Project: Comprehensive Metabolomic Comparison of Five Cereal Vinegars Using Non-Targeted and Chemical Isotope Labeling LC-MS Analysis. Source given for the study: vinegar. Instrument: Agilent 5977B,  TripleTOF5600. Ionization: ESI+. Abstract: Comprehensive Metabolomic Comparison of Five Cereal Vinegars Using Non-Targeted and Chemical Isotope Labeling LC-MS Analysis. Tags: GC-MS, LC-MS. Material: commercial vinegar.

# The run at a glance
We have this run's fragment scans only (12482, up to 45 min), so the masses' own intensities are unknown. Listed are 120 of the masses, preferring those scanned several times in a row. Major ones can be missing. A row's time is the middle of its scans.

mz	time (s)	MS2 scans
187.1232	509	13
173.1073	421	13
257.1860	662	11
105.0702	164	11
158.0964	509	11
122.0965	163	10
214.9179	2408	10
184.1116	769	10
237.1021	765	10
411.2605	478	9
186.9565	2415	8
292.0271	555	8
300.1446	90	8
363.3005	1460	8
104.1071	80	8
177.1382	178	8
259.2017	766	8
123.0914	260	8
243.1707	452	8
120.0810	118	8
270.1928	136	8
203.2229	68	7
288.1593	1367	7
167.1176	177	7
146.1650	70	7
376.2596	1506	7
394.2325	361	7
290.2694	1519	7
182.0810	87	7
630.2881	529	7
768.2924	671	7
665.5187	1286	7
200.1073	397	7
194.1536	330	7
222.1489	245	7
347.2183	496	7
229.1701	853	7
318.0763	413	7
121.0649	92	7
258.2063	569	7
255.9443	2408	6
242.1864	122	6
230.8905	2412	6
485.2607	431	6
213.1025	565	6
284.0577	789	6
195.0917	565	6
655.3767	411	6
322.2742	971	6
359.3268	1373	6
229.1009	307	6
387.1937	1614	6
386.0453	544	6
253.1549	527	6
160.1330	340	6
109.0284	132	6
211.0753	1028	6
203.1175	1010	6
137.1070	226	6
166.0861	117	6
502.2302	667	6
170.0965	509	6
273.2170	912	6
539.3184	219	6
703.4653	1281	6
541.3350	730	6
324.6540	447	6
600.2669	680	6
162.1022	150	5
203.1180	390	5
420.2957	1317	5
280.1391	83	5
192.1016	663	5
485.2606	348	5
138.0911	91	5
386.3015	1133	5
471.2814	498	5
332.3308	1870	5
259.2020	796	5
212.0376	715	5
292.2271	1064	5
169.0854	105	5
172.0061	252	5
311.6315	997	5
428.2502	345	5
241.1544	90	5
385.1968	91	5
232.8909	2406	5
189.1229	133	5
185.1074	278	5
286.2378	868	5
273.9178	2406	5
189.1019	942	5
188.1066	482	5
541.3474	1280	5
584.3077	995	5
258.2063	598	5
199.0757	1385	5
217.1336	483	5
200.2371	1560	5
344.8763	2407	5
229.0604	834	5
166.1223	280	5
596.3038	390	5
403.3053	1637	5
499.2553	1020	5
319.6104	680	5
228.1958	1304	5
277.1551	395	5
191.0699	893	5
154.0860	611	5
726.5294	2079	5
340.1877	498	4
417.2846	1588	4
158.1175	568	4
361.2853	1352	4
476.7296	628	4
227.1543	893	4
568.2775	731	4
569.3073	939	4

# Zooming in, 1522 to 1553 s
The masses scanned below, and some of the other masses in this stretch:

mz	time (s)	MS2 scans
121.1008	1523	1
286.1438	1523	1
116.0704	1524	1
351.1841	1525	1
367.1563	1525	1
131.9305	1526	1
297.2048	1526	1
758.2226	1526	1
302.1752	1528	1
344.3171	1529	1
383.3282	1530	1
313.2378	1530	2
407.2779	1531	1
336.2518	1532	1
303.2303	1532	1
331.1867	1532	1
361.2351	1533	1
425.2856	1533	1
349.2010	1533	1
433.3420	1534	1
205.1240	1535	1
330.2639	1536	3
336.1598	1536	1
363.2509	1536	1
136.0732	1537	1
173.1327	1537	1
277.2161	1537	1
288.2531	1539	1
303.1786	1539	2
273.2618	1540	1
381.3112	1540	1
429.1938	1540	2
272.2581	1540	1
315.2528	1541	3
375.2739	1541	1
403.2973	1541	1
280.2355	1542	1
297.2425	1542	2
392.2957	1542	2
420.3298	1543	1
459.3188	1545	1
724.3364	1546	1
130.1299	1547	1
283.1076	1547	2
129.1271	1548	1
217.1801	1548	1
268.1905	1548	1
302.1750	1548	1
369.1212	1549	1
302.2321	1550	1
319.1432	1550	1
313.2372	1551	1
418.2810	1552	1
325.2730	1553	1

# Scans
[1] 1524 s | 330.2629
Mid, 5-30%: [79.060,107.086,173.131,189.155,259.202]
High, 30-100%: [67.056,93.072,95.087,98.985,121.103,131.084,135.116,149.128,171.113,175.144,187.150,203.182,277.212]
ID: Ion formula probably C18H36NO4+. This scan alone may not settle the call. Some main peaks are unassigned, so the spectrum may be mixed.

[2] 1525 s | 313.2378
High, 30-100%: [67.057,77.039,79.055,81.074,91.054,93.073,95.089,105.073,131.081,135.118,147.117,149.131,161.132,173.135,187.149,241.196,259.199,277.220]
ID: The ion is C18H33O4+. Some main peaks are unassigned, so the spectrum may be mixed.

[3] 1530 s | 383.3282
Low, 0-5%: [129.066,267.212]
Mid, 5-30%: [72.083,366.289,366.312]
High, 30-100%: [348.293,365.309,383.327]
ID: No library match. No formula scored well. Precursor loses H2O + NH3 to 348.293. By mass alone: 129.066 C5H9N2O2+.

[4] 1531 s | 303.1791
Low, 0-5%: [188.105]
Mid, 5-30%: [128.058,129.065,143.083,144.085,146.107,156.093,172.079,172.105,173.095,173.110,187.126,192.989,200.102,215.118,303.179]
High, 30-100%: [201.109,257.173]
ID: Ion formula probably C18H24NO3+. What was isolated is the M+1 isotope of that ion.

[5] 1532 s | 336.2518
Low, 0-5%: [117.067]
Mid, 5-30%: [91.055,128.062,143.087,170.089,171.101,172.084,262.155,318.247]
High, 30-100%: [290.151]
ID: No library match. No formula scored well. By mass alone: 91.055 C7H7+.

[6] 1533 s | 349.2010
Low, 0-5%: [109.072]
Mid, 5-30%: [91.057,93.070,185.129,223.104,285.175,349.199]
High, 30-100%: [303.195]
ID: Ion formula probably C20H29O5+. (p = 0.86).
Peak formulas, by exact mass: 93.070 C7H9+; 303.195 C19H27O3+ (CH2O2 lost); 349.199 C20H29O5+ precursor

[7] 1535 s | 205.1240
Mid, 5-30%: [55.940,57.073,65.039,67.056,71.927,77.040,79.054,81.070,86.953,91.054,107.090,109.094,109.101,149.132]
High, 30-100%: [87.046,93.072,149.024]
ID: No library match. No formula scored well. By mass alone: 109.101 C8H13+, 81.070 C6H9+, 79.054 C6H7+, 65.039 C5H5+.

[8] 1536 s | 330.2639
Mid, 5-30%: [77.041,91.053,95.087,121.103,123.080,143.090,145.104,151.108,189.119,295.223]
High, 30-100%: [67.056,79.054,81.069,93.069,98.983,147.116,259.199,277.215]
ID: The ion is C18H36NO4+.

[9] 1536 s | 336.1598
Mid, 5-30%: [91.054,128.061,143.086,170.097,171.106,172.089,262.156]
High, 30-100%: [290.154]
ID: Ion C21H22NO3+, likely [M+H]+ of C21H21NO3; structure open. (p = 0.79).
Peak formulas, by exact mass: 91.054 C7H7+; 143.086 C11H11+ (C10H11NO3 lost); 170.097 C12H12N+ (C9H10O3 lost); 171.106 C12H13N+•; 290.154 C20H20NO+ (CH2O2 lost)

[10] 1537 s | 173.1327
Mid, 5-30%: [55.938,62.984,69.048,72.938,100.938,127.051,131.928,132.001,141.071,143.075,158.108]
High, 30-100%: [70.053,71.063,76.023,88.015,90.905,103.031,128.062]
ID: Ion formula probably C13H17+. May be an in-source fragment. Some main peaks are unassigned, so the spectrum may be mixed.

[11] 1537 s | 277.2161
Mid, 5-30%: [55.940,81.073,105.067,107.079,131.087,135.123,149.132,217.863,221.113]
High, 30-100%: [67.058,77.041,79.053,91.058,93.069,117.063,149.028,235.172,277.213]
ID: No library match. No formula scored well. By mass alone: 131.087 C10H11+.

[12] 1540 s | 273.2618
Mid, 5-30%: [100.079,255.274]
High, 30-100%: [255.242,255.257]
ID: Ion C16H34NO2+, likely [M+H]+ of C16H33NO2; structure open. What was isolated is the M+1 isotope of that ion. (p = 0.74)

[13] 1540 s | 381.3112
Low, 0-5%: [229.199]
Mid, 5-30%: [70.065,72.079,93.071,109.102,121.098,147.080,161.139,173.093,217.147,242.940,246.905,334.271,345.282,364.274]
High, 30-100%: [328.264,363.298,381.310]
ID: Ion formula probably C22H41N2O3+.

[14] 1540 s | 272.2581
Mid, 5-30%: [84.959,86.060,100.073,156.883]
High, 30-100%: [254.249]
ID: Ion C16H34NO2+, likely [M+H]+ of C16H33NO2; structure open. (p = 0.79).
Peak formulas, by exact mass: 86.060 C4H8NO+ (C12H26O lost); 254.249 C16H32NO+ (H2O lost)
Chance of each structure for C16H33NO2 [M+H]+: CCCCCCCCCCCCN1CCOC(O)C1 (in silico) (0.11); not listed (0.89)

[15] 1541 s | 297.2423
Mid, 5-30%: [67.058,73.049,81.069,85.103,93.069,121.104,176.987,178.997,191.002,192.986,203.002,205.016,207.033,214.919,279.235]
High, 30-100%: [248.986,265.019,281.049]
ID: Likely siloxane background ion. This scan alone may not settle the call. (p = 0.93)

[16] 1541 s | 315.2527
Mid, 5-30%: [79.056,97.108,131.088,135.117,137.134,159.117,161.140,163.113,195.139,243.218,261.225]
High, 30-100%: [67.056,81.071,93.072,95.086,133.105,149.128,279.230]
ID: Ion formula probably C18H35O4+. This scan alone may not settle the call. Some main peaks are unassigned, so the spectrum may be mixed.

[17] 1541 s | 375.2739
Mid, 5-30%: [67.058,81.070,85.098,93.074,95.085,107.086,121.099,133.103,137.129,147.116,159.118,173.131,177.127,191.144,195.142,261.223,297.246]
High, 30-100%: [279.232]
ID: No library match. Tentative formulas, best first: C20H39O6+ 0.54. If right, neutral C20H38O6, [M+H]+. Assuming C20H39O6+: fragment formulas: 279.232 C18H31O2+, 261.223 C18H29O+, 191.144 C13H19O+, 177.127 C12H17O+, 159.118 C12H15+, 147.116 C11H15+, 107.086 C8H11+, 95.085 C7H11+, 81.070 C6H9+.

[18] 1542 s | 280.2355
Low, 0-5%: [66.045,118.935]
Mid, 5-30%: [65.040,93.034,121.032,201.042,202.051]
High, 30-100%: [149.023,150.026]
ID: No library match. No formula scored well. By mass alone: 65.040 C5H5+.

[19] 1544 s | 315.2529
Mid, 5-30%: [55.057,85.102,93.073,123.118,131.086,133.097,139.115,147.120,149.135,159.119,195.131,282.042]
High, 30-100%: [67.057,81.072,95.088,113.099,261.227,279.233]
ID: The ion is C18H35O4+. This scan alone may not settle the call. Some main peaks are unassigned, so the spectrum may be mixed.

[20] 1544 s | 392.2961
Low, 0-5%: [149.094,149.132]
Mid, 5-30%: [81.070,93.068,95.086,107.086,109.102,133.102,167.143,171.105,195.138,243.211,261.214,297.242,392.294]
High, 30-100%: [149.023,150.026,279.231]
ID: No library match. No formula scored well. By mass alone: 133.102 C10H13+, 109.102 C8H13+, 107.086 C8H11+, 95.086 C7H11+, 81.070 C6H9+.

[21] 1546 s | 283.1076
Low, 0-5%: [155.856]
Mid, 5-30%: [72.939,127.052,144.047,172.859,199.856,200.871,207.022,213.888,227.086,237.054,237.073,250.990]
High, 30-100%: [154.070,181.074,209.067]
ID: The ion is C16H15N2O3+. This scan alone may not settle the call. Some main peaks are unassigned, so the spectrum may be mixed.

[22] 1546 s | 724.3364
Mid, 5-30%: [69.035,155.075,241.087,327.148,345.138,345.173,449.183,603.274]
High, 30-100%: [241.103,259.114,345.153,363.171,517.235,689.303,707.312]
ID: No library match. Tentative formulas, best first: C45H46N3O6+ 0.24. Precursor loses NH3 to 707.312, H2O + NH3 to 689.303.

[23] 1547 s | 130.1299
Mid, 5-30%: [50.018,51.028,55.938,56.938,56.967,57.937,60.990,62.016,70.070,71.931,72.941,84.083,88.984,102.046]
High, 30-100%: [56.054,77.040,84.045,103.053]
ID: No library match. No formula scored well.

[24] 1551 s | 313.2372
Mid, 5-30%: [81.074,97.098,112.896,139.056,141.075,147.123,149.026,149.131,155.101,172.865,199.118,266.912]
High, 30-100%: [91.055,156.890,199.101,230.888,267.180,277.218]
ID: Ion formula probably C18H33O4+. Some main peaks are unassigned, so the spectrum may be mixed.

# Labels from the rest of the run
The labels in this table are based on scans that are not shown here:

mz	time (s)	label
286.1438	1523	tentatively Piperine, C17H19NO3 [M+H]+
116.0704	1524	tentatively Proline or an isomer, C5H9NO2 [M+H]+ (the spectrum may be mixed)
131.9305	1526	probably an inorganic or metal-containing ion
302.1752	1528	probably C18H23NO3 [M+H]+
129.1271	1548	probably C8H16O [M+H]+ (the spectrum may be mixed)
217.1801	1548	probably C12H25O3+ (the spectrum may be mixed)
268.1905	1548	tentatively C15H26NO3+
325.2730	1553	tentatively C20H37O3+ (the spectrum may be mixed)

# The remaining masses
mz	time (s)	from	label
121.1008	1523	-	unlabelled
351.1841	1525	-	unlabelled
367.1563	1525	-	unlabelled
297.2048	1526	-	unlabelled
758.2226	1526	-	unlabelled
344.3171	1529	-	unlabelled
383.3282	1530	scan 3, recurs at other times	unlabelled (perhaps background, or a peak's tail)
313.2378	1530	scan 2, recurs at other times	probably C18H33O4+ (the spectrum may be mixed) (perhaps background, or a peak's tail)
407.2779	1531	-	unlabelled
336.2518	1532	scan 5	unlabelled
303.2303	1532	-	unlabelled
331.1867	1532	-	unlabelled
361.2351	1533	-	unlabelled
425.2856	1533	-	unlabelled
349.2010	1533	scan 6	tentatively C20H29O5+
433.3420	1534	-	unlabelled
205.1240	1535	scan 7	unlabelled
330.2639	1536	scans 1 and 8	tentatively C18H36NO4+ (the spectrum may be mixed)
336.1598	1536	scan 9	probably C21H21NO3 [M+H]+
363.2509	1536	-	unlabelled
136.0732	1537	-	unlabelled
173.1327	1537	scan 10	tentatively C13H17+ (the spectrum may be mixed)
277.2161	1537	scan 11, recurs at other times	unlabelled (perhaps background, or a peak's tail)
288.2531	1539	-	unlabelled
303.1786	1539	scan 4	perhaps an isotope peak of C18H24NO3+
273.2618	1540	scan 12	perhaps an isotope peak of C16H34NO2+
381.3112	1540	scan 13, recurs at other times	tentatively C22H41N2O3+ (perhaps background, or a peak's tail)
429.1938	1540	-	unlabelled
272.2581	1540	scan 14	probably C16H33NO2 [M+H]+
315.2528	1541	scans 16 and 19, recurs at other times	tentatively C18H35O4+ (the spectrum may be mixed) (perhaps background, or a peak's tail)
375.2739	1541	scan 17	unlabelled
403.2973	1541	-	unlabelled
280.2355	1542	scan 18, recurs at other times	unlabelled (perhaps background, or a peak's tail)
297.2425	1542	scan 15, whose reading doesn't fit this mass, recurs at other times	unlabelled (perhaps background, or a peak's tail)
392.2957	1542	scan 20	unlabelled
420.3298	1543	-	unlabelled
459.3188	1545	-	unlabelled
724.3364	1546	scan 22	unlabelled
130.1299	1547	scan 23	unlabelled
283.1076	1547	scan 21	probably C16H15N2O3+ (the spectrum may be mixed)
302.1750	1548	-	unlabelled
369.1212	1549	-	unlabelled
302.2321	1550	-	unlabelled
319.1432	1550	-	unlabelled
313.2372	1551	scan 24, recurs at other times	tentatively C18H33O4+ (the spectrum may be mixed) (perhaps background, or a peak's tail)
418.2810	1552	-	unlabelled